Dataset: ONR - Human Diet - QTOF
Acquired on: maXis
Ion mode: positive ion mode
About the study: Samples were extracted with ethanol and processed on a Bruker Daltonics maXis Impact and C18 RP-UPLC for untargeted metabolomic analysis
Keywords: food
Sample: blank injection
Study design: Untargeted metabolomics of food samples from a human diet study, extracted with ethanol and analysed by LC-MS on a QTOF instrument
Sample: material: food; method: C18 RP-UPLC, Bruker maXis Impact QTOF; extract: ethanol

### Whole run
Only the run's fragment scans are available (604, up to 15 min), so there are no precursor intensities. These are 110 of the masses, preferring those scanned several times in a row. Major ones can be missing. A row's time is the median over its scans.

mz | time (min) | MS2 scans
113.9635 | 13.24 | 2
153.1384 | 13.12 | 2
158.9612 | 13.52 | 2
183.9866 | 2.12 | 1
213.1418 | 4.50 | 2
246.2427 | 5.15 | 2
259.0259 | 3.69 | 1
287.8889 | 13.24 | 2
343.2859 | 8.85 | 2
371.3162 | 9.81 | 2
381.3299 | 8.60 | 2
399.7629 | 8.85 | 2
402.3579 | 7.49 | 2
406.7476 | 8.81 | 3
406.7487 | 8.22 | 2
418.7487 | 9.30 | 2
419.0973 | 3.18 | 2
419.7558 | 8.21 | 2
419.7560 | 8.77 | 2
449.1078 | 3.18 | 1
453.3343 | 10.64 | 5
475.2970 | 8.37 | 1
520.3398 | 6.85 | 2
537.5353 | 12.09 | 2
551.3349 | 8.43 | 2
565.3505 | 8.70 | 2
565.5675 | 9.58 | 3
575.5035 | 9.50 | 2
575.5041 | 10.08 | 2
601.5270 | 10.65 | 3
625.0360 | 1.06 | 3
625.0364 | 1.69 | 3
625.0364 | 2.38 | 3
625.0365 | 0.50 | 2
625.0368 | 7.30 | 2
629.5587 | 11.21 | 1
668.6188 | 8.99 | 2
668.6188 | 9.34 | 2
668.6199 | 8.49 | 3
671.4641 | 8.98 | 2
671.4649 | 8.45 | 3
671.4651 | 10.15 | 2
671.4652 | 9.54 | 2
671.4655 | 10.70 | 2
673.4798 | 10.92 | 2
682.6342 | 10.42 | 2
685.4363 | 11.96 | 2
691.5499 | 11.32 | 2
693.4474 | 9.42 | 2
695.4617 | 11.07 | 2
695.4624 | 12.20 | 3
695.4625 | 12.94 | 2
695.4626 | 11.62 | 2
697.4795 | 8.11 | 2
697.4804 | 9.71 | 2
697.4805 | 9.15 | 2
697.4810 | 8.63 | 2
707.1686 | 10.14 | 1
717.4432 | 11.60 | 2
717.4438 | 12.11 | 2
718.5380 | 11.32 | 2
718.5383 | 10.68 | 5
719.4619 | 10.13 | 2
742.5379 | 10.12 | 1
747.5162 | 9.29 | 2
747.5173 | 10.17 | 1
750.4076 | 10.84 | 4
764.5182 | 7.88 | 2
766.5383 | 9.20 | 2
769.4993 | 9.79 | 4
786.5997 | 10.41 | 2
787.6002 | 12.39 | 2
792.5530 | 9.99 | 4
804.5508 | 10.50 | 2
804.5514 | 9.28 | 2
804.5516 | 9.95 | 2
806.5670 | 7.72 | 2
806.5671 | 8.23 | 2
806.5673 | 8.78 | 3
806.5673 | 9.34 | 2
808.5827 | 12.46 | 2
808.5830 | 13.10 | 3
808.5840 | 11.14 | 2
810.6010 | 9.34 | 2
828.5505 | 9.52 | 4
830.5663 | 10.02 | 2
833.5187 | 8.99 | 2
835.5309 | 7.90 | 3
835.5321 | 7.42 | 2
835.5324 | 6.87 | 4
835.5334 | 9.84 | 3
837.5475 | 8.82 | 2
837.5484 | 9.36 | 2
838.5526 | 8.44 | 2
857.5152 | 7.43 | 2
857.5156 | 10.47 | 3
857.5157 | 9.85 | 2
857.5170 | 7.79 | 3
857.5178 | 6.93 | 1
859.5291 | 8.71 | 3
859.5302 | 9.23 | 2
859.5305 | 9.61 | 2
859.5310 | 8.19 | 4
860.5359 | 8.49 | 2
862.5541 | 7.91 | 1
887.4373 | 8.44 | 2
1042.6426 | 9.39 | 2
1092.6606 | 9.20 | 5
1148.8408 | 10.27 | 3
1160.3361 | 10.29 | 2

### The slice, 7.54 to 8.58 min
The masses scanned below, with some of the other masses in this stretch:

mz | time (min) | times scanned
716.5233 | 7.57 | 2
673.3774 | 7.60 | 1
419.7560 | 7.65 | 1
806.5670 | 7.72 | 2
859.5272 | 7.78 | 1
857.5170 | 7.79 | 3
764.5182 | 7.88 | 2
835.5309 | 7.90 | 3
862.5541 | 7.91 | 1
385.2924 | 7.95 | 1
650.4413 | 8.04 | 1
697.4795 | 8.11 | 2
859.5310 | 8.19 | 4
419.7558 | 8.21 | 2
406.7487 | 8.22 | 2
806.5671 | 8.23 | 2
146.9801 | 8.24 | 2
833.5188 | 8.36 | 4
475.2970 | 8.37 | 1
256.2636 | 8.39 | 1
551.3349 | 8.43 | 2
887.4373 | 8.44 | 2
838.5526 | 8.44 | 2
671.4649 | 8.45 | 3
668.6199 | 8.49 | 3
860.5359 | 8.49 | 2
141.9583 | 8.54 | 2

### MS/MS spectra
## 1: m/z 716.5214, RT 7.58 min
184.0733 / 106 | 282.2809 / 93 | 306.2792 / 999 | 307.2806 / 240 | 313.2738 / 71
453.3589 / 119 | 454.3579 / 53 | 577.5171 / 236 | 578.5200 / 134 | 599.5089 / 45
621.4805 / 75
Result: Tentatively LNAPE 16:0/N-18:2, CCCCCC=CCC=CCCCCCCCC(=O)NCCOP(=O)(O)OCC(O)COC(=O)CCCCCCCCCCCCCCC or a related isomer (C39H74NO8P, [M+H]+). (p = 0.66). Likely class: Glycerophospholipids.
Peaks:
  184.0733 = C5H15NO4P+
  306.2792 = C20H36NO+
  313.2738 = C19H37O3+
  453.3589 = C27H49O5+
  577.5171 = C37H69O4+

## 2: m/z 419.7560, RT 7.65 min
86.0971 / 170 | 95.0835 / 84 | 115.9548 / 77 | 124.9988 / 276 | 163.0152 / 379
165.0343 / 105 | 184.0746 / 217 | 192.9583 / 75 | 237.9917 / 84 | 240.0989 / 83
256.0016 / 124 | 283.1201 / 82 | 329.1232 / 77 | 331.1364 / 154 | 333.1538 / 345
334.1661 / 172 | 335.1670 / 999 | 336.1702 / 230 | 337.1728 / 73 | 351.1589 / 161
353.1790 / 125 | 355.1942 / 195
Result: No confident match or formula.

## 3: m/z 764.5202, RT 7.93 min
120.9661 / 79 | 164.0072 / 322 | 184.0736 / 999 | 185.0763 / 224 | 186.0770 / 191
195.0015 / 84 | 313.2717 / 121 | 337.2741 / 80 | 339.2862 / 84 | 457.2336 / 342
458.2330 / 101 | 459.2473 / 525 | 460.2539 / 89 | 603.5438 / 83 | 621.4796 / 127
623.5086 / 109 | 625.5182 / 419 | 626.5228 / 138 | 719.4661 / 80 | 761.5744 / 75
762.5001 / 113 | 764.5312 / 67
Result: Level 4: C43H75NO8P+.
Peaks:
  184.0736 = C5H15NO4P+
  337.2741 = C21H37O3+
  457.2336 = C23H38O7P+
  625.5182 = C41H69O4+
  719.4661 = C41H68O8P+ loss of C2H7N
  764.5312 = C43H75NO8P+ precursor

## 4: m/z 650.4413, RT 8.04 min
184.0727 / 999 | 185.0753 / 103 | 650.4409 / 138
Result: Likely the lipid PC 25:1;O (C33H64NO9P, [M+H]+). (p = 0.72).
Peaks:
  184.0727 = C5H15NO4P+
  650.4409 = C33H65NO9P+ precursor

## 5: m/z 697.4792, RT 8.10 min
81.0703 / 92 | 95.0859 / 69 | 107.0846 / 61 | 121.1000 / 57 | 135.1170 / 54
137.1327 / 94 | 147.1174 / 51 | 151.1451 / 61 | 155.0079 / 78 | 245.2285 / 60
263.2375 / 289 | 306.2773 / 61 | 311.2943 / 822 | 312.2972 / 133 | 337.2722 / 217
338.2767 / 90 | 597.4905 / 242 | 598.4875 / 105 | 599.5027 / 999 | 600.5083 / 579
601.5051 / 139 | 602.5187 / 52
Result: A weak lead: PA 36:4, C39H69O8P, [M+H]+. (p = 0.50).
Peaks:
  81.0703 = C6H9+
  95.0859 = C7H11+
  135.1170 = C10H15+
  137.1327 = C10H17+
  147.1174 = C11H15+
  263.2375 = C18H31O+
  311.2943 = C20H39O2+
  597.4905 = C39H65O4+
  599.5027 = C39H67O4+ loss of H3PO4

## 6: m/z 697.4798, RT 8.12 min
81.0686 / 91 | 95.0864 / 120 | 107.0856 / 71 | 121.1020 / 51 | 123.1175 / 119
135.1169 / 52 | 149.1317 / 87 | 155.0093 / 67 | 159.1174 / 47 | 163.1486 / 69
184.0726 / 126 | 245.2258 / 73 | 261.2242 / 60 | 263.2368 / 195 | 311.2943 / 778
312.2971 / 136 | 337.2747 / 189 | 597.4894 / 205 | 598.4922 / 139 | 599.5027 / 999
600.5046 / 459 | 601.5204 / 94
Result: Likely formula C39H69O8P ([M+H]+, ion C39H70O8P+). (p = 0.93).
Peaks:
  95.0864 = C7H11+
  107.0856 = C8H11+
  121.1020 = C9H13+
  123.1175 = C9H15+
  135.1169 = C10H15+
  149.1317 = C11H17+
  159.1174 = C12H15+
  163.1486 = C12H19+
  245.2258 = C18H29+
  263.2368 = C18H31O+
  311.2943 = C20H39O2+
  337.2747 = C21H37O3+
  597.4894 = C39H65O4+
  599.5027 = C39H67O4+ loss of H3PO4
  601.5204 = C39H69O4+ loss of HO4P

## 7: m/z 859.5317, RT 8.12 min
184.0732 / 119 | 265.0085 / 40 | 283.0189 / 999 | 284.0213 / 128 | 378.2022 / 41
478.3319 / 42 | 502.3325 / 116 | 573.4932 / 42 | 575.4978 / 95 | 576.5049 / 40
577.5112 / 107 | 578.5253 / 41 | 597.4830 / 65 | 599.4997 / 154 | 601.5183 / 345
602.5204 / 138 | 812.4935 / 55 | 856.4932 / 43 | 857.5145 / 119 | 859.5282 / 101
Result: Composition C45H80O13P+; not identified further. This scan alone may not settle the call.

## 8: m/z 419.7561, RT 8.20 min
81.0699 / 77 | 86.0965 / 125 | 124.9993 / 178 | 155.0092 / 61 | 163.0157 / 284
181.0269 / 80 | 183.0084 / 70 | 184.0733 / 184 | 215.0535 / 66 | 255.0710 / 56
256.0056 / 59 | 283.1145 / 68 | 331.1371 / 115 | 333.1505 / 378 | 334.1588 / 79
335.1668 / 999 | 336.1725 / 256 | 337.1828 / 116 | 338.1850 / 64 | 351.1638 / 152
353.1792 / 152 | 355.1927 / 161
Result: Not annotated.

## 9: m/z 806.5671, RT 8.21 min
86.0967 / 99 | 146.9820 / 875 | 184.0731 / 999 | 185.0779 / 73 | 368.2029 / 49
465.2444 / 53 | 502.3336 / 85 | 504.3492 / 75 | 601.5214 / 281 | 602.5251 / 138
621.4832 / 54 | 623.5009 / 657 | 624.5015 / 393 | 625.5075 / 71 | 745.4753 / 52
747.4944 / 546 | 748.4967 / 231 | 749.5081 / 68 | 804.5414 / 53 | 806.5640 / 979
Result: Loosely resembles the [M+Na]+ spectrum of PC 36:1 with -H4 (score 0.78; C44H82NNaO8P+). Losses from the precursor: C3H9N to 747.4944.

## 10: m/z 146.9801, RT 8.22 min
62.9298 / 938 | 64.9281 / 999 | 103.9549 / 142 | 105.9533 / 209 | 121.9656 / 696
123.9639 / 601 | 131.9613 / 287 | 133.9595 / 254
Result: Likely inorganic or metal-containing ion. (p = 0.80)

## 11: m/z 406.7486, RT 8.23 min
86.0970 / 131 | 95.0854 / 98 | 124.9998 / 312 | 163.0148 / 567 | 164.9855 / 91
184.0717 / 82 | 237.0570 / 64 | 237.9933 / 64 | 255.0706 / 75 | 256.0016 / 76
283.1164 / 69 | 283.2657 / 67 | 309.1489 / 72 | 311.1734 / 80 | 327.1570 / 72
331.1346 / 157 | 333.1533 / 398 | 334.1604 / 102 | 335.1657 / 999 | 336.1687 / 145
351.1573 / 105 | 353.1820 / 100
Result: Unassigned.

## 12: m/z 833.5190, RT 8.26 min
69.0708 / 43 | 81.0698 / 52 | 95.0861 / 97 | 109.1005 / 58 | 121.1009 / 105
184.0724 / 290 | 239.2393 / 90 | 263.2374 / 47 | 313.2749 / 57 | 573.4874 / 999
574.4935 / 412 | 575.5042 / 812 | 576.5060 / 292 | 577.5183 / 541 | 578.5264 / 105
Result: Likely formula C43H77O13P ([M+H]+, ion C43H78O13P+). (p = 0.87). Likely class: Glycerophospholipids.
Peaks:
  69.0708 = C5H9+
  81.0698 = C6H9+
  95.0861 = C7H11+
  109.1005 = C8H13+
  121.1009 = C9H13+
  263.2374 = C18H31O+
  313.2749 = C19H37O3+
  573.4874 = C37H65O4+
  575.5042 = C37H67O4+
  577.5183 = C37H69O4+

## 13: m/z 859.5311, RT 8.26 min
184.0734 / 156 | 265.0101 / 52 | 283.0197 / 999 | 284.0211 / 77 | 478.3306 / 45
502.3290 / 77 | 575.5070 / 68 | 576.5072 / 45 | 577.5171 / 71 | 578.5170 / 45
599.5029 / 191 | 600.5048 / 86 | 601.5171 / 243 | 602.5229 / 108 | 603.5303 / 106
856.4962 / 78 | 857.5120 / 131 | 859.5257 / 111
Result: Likely the lipid PI 34:1 (C43H81O13P, [M+Na]+). This scan alone may not settle the call. (p = 0.90).
Peaks:
  283.0197 = C6H13NaO9P+
  603.5303 = C37H72NaO4+
  859.5257 = C43H81NaO13P+ precursor

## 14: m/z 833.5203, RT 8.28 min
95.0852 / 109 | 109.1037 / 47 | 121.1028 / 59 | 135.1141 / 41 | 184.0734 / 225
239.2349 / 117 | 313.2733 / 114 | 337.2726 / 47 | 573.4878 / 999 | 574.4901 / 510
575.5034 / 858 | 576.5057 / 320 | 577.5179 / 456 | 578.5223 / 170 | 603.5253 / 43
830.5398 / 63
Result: Likely formula C43H77O13P ([M+H]+, ion C43H78O13P+). (p = 0.88). Likely class: Glycerophospholipids.
Peaks:
  95.0852 = C7H11+
  313.2733 = C19H37O3+
  337.2726 = C21H37O3+
  573.4878 = C37H65O4+
  575.5034 = C37H67O4+
  577.5179 = C37H69O4+

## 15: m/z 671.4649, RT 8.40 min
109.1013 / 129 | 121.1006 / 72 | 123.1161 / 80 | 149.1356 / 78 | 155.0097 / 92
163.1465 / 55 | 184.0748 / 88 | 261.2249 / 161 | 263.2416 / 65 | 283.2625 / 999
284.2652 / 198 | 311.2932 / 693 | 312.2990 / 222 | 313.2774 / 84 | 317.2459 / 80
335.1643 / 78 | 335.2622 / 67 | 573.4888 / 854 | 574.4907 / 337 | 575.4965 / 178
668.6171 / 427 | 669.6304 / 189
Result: Best ion formula, uncertain: C37H68O8P+. The call may need more than this one scan.

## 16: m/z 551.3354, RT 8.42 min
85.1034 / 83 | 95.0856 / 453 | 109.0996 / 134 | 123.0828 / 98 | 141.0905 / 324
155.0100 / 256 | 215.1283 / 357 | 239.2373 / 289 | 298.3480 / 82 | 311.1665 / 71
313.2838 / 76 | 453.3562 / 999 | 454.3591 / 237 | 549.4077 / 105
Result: A weak lead: PA 24:1;O, C27H51O9P, [M+H]+. (p = 0.71).
Peaks:
  95.0856 = C7H11+
  141.0905 = C8H13O2+
  155.0100 = C3H8O5P+
  215.1283 = C11H19O4+
  239.2373 = C16H31O+
  453.3562 = C27H49O5+ loss of H3PO4

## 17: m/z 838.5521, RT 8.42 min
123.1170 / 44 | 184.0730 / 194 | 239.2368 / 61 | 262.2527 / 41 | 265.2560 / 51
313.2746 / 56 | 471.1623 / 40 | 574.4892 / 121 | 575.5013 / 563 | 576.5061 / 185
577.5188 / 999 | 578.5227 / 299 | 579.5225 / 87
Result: A weak lead: PI 34:1, C43H81O13P, [M+H]+. What was isolated is the M+1 isotope of that ion. (p = 0.56)

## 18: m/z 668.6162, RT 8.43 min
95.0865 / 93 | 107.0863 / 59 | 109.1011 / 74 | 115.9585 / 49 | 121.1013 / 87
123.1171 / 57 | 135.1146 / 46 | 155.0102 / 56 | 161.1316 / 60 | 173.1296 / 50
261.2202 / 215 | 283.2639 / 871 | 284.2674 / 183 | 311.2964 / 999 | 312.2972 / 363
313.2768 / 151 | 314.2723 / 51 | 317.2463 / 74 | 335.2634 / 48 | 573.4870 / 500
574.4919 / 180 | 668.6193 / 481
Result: Composition C41H82NO5+; not identified further.

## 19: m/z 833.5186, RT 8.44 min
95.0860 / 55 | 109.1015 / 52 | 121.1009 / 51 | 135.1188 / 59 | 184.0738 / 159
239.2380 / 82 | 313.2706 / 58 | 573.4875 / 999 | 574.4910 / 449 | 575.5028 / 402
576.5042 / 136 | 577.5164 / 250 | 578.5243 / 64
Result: Likely formula C43H77O13P ([M+H]+, ion C43H78O13P+). (p = 0.88). Likely class: Glycerophospholipids.
Peaks:
  95.0860 = C7H11+
  109.1015 = C8H13+
  121.1009 = C9H13+
  239.2380 = C16H31O+
  573.4875 = C37H65O4+
  575.5028 = C37H67O4+

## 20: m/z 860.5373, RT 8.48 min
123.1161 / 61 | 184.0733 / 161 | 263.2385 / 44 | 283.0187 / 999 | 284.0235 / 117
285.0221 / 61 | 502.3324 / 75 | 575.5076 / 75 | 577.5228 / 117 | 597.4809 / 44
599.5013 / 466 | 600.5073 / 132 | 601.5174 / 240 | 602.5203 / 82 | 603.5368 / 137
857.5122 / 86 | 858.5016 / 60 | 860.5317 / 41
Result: Likely the lipid PI 34:1 (C43H81O13P, [M+Na]+). What was isolated is the M+1 isotope of that ion. (p = 0.87)

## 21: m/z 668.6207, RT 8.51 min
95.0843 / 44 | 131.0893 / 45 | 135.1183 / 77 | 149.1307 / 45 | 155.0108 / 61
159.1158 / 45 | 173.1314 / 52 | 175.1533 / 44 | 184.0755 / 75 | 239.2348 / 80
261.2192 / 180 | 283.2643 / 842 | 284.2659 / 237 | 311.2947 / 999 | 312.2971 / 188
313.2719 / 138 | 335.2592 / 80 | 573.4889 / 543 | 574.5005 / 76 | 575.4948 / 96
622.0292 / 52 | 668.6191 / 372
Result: Best ion formula, uncertain: C41H82NO5+. (p = 0.55).
Peaks:
  283.2643 = C18H35O2+
  311.2947 = C20H39O2+
  335.2592 = C21H35O3+
  668.6191 = C41H82NO5+ precursor

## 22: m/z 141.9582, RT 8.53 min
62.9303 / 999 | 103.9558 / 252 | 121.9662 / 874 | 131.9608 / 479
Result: Likely inorganic or metal-containing ion. (p = 0.80)

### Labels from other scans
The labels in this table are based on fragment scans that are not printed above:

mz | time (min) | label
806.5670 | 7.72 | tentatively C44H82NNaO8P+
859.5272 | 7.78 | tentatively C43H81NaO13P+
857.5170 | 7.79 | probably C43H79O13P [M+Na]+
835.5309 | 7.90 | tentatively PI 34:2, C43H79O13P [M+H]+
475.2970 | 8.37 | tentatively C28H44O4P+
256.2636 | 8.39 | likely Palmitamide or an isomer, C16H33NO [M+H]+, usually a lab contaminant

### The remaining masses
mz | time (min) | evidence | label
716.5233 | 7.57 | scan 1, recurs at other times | tentatively LNAPE 16:0/N-18:2 or an isomer, C39H74NO8P [M+H]+ (perhaps background, or a peak's tail)
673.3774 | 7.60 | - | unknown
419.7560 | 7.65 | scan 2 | unknown
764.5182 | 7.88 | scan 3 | C43H75NO8P+
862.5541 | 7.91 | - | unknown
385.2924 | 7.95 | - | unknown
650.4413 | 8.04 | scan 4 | likely PC 25:1;O, C33H64NO9P [M+H]+
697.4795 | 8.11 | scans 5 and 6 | tentatively PA 36:4, C39H69O8P [M+H]+
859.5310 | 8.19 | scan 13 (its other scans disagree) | likely PI 34:1, C43H81O13P [M+Na]+
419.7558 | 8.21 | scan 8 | unknown
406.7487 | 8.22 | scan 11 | unknown
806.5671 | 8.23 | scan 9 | unknown
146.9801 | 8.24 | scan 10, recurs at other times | probably an inorganic or metal-containing ion (perhaps background, or a peak's tail)
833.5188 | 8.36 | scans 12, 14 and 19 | probably C43H77O13P [M+H]+
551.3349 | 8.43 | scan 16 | tentatively PA 24:1;O, C27H51O9P [M+H]+
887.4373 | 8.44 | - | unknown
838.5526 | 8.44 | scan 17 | perhaps an isotope peak of C43H82O13P+
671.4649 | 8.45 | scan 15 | tentatively C37H68O8P+
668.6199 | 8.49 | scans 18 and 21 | probably C41H82NO5+
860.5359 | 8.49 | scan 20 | perhaps an isotope peak of C43H81NaO13P+
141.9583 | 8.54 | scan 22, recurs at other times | probably an inorganic or metal-containing ion (perhaps background, or a peak's tail)